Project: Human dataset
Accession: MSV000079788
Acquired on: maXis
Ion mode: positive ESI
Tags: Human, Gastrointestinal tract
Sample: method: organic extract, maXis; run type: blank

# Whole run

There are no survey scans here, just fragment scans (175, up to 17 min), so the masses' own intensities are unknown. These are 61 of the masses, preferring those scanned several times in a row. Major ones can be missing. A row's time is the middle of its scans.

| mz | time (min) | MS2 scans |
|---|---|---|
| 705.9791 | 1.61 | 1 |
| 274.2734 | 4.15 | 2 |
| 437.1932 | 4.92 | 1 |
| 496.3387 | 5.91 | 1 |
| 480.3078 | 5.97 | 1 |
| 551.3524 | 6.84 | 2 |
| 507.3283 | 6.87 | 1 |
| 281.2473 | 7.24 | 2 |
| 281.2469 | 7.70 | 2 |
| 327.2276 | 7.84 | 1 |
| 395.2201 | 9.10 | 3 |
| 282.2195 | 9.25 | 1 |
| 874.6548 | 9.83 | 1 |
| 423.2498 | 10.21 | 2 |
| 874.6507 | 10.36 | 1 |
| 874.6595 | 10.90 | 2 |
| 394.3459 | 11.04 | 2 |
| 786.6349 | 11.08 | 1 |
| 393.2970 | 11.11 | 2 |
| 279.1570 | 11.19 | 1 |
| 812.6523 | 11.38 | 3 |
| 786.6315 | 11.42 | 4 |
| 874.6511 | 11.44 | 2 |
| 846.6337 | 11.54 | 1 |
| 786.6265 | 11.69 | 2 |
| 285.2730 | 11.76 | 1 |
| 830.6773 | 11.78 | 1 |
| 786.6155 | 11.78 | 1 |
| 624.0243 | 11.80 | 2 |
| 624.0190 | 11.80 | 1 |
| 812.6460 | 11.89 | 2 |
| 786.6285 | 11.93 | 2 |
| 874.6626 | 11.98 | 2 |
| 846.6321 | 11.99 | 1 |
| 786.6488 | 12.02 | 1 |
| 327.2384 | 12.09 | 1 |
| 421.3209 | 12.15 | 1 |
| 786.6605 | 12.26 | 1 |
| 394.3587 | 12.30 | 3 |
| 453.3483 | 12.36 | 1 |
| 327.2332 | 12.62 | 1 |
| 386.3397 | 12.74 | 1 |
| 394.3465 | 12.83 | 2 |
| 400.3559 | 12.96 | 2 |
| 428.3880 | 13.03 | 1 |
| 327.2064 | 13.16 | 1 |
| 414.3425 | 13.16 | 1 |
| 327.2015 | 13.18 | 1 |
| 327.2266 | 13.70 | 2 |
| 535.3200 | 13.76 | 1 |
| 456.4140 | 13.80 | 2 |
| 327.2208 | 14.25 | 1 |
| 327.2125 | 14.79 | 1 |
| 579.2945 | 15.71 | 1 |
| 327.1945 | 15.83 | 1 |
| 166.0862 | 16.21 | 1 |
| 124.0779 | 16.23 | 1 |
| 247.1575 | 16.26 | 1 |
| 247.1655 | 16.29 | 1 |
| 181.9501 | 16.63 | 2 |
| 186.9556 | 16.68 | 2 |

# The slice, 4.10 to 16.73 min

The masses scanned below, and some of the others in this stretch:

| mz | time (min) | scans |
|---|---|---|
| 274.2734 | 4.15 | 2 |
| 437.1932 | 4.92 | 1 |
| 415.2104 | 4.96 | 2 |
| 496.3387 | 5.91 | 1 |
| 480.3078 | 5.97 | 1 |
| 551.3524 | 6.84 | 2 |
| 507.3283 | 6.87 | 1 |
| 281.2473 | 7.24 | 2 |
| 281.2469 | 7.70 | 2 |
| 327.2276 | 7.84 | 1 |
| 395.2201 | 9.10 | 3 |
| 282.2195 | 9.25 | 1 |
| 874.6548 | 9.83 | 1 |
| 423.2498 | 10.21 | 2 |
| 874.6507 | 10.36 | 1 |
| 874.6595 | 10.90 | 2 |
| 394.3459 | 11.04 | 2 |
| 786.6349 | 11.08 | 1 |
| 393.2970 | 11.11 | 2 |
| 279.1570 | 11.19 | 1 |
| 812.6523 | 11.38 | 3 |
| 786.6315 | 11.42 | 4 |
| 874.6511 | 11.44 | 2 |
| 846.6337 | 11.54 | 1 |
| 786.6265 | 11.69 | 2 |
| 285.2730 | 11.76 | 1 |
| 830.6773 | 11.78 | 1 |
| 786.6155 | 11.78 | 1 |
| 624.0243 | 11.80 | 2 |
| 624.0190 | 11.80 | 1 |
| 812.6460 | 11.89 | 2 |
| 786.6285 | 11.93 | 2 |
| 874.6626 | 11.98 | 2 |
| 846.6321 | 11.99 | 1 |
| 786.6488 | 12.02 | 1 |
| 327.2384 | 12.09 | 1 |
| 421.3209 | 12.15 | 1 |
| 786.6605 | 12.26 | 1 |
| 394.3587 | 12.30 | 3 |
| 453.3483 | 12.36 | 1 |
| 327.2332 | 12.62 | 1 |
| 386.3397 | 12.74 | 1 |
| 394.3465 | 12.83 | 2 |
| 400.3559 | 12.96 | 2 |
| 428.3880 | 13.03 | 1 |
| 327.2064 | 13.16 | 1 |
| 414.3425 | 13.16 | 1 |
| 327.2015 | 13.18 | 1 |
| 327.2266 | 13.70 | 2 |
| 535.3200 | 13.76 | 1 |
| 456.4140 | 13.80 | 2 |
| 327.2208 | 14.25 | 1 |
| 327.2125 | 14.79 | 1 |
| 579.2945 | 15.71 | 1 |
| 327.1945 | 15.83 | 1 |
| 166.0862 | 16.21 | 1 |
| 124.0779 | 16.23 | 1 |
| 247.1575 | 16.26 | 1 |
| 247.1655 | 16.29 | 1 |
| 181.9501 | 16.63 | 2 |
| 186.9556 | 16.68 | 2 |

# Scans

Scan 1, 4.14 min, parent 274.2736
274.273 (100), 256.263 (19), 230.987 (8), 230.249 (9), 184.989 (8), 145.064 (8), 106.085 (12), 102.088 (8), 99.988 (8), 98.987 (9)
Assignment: Ion formula probably C16H36NO2+.

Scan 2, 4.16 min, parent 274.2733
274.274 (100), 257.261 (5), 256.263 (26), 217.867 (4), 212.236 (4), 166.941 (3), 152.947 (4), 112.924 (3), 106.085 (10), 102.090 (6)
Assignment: The ion is C16H36NO2+.

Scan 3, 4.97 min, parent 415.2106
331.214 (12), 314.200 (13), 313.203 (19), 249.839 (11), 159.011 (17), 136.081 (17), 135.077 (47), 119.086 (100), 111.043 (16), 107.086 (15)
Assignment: Ion formula probably C24H31O6+. This scan alone may not settle the call.

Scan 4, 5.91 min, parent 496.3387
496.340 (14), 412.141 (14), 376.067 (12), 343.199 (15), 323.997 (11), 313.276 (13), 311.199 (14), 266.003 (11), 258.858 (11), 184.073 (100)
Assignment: Lipid: LPC 16:0 (C24H50NO7P, [M+H]+). The spectrum gives chain length, not branching or attachment site.
Fragment ions: 184.073: C5H15NO4P+; 311.199: C14H32O5P+; 496.340: C24H51NO7P+ precursor

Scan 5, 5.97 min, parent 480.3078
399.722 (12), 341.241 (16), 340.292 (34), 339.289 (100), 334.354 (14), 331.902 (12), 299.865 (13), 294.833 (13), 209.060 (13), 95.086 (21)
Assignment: Lipid: LPE 18:1 (C23H46NO7P, [M+H]+).
Fragment ions: 95.086: C7H11+; 339.289: C21H39O3+; 341.241: C16H38O5P+

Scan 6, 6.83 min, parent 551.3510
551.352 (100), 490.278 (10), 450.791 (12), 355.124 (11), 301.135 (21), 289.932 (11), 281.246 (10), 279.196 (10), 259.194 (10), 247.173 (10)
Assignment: Ion formula probably C29H52NaO8+. Another ion of the same compound would help confirm this.

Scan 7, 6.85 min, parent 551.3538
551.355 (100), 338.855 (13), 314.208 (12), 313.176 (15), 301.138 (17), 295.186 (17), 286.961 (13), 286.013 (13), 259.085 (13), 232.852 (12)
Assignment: Ion formula probably C29H52NaO8+. Another ion of the same compound would help confirm this.

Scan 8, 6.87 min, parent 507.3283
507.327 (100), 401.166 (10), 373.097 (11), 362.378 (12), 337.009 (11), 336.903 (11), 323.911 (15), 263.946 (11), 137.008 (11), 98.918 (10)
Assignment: The ion is C27H48NaO7+. Another ion of the same compound would help confirm this.

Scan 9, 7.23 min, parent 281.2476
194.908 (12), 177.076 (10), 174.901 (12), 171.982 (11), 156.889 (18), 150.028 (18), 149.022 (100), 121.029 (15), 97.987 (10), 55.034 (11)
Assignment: Ion formula probably C18H33O2+. Some main peaks are unassigned, so the spectrum may be mixed.

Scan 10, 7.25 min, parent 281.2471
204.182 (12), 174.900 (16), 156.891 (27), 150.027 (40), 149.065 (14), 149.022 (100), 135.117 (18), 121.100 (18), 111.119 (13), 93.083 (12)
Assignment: Ion formula probably C18H33O2+. Some main peaks are unassigned, so the spectrum may be mixed.

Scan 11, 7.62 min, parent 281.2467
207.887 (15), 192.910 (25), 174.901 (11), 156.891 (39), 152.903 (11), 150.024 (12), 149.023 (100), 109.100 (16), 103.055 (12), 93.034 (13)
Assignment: Formula: undetermined. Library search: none.

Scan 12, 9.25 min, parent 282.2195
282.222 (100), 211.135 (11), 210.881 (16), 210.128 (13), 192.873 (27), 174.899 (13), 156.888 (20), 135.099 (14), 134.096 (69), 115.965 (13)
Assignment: Ion formula probably C20H28N+. This scan alone may not settle the call.

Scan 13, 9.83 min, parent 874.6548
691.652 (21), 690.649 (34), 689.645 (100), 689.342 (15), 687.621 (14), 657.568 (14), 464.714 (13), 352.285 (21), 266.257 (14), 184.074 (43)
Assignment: [M+H]+ of PS 42:1, C48H92NO10P (rule-based lipid annotation). Only the total of carbons and double bonds is known.
Fragment ions: 352.285: C21H38NO3+; 657.568: C39H77O7+; 689.645: C45H85O4+

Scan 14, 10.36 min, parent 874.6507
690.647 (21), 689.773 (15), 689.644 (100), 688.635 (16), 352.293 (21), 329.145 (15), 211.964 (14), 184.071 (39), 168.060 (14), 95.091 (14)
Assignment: [M+H]+ of PS 42:1, C48H92NO10P (rule-based lipid annotation). Sum composition; the individual chains are not resolved.
Fragment ions: 688.635: C41H87NO4P+; 689.644: C45H85O4+

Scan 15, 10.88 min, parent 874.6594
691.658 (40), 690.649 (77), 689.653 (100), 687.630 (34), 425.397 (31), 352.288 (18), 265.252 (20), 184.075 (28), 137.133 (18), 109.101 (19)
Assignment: Probably PS 42:1, C48H92NO10P, as [M+H]+. This scan alone may not settle the call.
Fragment ions: 109.101: C8H13+; 137.133: C10H17+; 184.075: C12H10NO+; 265.252: C18H33O+; 425.397: C27H53O3+; 687.630: C45H83O4+; 689.653: C42H90O4P+; 690.649: C41H89NO4P+; 691.658: C45H87O4+

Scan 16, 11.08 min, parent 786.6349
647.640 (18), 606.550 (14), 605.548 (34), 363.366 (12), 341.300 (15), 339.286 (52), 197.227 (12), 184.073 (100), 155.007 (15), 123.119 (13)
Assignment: Ion formula probably C45H89NO7P+. Class: Glycerophospholipids.
Fragment ions: 184.073: C5H15NO4P+; 197.227: C14H29+; 339.286: C21H39O3+; 605.548: C39H73O4+

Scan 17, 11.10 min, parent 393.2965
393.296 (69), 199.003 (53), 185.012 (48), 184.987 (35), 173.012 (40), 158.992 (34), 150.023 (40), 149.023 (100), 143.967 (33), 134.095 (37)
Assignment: Ion formula probably C22H42NaO4+. This spectrum alone may not be enough to confirm it. Some main peaks are unassigned, so the spectrum may be mixed.

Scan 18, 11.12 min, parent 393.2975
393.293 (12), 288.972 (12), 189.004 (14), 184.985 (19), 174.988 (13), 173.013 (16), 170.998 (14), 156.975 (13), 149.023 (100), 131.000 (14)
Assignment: Ion formula probably C22H42NaO4+. This spectrum alone may not be enough to confirm it.

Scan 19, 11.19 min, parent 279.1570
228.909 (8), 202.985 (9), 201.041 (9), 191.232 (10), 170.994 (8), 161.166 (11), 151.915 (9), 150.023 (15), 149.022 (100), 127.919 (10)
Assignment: Likely formula C16H22O4 ([M+H]+, ion C16H23O4+). Class: Benzene and substituted derivatives.
Fragment ions: 149.022: C8H5O3+
Ranked candidates for C16H22O4 [M+H]+: Dibutyl phthalate, CCCCOC(=O)c1ccccc1C(=O)OCCCC 0.08; Diisobutyl phthalate, CC(C)COC(=O)c1ccccc1C(=O)OCC(C)C 0.04; not listed 0.88

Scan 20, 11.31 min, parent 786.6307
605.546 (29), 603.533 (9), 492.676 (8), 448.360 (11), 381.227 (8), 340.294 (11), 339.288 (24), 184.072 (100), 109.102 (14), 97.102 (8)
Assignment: The ion is best explained as C45H89NO7P+.
Fragment ions: 97.102: C7H13+; 109.102: C8H13+; 184.072: C5H15NO4P+; 339.288: C21H39O3+; 603.533: C39H71O4+; 605.546: C39H73O4+

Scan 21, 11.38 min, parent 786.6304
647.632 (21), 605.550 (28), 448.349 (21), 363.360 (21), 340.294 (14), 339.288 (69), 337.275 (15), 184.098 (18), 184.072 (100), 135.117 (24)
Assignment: Low-mass fragments fit 135.117 C10H15+. Formula: undetermined. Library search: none.

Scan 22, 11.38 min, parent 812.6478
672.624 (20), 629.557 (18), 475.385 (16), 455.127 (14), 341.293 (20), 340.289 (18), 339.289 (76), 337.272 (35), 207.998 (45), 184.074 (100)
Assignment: Precursor ion composition C47H91NO7P+; no structure assigned.
Fragment ions: 337.272: C21H37O3+; 339.289: C21H39O3+

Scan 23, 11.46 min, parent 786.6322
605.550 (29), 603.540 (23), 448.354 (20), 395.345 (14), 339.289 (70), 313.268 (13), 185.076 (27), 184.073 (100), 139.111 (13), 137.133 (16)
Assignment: Ion formula probably C45H89NO7P+.
Fragment ions: 137.133: C10H17+; 139.111: C9H15O+; 184.073: C5H15NO4P+; 339.289: C21H39O3+; 448.354: C24H51NO4P+; 605.550: C39H73O4+

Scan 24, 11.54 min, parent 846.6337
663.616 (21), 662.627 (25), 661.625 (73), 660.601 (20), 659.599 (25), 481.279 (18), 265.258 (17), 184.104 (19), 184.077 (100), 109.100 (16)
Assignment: Formula: undetermined. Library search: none.

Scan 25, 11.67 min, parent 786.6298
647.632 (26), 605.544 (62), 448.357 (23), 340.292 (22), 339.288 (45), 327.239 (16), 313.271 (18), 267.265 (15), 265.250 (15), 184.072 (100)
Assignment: Formula: undetermined. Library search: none.

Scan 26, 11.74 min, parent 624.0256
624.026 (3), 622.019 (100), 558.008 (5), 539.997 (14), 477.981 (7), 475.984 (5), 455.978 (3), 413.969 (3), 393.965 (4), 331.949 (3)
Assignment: Reads as inorganic or metal-containing ion. This scan alone may not settle the call.

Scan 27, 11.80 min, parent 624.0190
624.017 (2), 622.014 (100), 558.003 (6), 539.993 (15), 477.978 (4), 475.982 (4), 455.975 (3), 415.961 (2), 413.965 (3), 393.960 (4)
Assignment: Reads as inorganic or metal-containing ion.

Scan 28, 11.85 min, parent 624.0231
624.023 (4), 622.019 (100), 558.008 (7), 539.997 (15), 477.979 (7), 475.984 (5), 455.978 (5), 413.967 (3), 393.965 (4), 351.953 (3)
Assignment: Reads as inorganic or metal-containing ion.

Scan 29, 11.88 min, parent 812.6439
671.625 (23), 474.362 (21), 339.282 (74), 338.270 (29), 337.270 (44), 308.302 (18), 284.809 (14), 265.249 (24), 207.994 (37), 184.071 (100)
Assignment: Neutral losses: C2H8NO4P to 671.625. Formula: undetermined. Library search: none.

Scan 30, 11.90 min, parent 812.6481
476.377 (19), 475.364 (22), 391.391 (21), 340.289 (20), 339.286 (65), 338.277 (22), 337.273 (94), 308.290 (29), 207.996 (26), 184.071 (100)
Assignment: Ion formula probably C47H91NO7P+.
Fragment ions: 184.071: C5H15NO4P+; 337.273: C21H37O3+; 339.286: C21H39O3+; 391.391: C27H51O+

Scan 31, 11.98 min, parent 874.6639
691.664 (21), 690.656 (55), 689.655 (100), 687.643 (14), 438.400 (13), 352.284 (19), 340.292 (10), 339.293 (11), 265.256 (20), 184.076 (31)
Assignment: Formula: undetermined. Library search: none.

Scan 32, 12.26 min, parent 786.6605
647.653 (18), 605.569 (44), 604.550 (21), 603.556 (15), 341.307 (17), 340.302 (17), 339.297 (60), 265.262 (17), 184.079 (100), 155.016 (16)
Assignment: Ion formula probably C49H88NO6+. Some main peaks are unassigned, so the spectrum may be mixed.

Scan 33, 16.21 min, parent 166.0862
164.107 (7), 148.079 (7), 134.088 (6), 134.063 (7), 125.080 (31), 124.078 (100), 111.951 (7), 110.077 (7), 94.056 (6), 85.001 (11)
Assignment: The ion is C9H12NO2+. Some main peaks are unassigned, so the spectrum may be mixed.

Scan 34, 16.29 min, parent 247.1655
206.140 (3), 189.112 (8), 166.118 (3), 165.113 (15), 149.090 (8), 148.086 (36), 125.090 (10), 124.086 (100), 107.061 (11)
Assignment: Ion formula probably C12H19N6+.
Fragment ions: 107.061: C6H7N2+; 124.086: C6H10N3+; 148.086: C8H10N3+ (loss of C4H9N3); 165.113: C8H13N4+ (loss of C4H6N2); 189.112: C10H13N4+ (loss of C2H6N2)

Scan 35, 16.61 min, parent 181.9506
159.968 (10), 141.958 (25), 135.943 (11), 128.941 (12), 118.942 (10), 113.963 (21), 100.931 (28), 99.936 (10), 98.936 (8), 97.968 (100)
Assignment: Reads as inorganic or metal-containing ion.

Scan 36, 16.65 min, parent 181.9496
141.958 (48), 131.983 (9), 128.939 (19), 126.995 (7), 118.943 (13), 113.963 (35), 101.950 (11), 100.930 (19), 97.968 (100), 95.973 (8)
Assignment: Reads as inorganic or metal-containing ion.

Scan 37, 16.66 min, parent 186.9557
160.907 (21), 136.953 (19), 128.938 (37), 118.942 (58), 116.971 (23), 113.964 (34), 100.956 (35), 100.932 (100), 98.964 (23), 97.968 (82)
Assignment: Reads as inorganic or metal-containing ion. This scan alone may not settle the call.

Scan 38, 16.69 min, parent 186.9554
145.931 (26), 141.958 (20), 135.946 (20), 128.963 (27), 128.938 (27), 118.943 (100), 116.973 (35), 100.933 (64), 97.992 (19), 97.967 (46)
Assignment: Reads as inorganic or metal-containing ion. This scan alone may not settle the call.

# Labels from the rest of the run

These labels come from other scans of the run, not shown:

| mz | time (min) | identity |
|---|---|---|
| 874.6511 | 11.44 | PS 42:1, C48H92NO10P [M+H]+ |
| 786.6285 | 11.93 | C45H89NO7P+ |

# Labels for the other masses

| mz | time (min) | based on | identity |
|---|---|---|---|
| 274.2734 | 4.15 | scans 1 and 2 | tentatively C16H36NO2+ |
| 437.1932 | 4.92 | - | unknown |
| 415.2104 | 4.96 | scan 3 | tentatively C24H31O6+ |
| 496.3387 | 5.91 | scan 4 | LPC 16:0, C24H50NO7P [M+H]+ |
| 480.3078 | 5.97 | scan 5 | LPE 18:1, C23H46NO7P [M+H]+ |
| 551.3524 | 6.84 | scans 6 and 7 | tentatively C29H52NaO8+ |
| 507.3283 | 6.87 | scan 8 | probably C27H48NaO7+ |
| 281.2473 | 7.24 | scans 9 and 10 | tentatively C18H33O2+ (the spectrum may be mixed) |
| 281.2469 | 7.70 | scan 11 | unknown |
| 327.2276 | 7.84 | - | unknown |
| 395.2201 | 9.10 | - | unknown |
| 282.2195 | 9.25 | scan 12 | tentatively C20H28N+ |
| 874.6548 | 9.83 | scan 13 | PS 42:1, C48H92NO10P [M+H]+ |
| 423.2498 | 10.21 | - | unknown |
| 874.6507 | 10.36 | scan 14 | PS 42:1, C48H92NO10P [M+H]+ |
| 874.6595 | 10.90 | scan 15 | likely PS 42:1, C48H92NO10P [M+H]+ |
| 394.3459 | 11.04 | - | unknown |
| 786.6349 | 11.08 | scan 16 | tentatively C45H89NO7P+ |
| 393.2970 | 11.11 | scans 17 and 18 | tentatively C22H42NaO4+ (the spectrum may be mixed) |
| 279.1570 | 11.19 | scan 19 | probably C16H22O4 [M+H]+ |
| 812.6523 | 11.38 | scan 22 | C47H91NO7P+ |
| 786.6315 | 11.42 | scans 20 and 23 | C45H89NO7P+ |
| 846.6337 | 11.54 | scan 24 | unknown |
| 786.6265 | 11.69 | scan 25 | unknown |
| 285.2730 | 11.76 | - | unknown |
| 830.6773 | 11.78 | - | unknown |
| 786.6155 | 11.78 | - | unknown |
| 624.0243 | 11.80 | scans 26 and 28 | probably an inorganic or metal-containing ion |
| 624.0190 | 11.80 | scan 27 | probably an inorganic or metal-containing ion |
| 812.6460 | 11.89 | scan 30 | tentatively C47H91NO7P+ |
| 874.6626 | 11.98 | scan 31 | unknown |
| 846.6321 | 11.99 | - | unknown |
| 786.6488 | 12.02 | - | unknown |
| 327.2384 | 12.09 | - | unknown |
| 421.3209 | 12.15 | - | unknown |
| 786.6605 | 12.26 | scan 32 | tentatively C49H88NO6+ (the spectrum may be mixed) |
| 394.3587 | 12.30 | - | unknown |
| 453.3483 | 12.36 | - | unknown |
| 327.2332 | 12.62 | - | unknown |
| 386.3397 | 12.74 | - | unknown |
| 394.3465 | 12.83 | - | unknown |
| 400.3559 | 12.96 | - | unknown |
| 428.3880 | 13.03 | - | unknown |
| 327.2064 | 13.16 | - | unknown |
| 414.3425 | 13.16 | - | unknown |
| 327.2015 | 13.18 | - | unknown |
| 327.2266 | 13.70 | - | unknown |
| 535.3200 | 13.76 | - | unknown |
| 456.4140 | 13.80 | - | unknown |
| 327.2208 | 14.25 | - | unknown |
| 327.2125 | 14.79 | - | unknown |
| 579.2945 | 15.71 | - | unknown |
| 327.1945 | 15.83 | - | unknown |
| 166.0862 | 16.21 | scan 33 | probably C9H12NO2+ (the spectrum may be mixed) |
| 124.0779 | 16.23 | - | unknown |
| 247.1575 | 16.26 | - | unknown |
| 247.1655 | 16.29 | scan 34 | tentatively C12H19N6+ |
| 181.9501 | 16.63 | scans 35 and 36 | probably an inorganic or metal-containing ion |
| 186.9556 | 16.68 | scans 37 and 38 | probably an inorganic or metal-containing ion |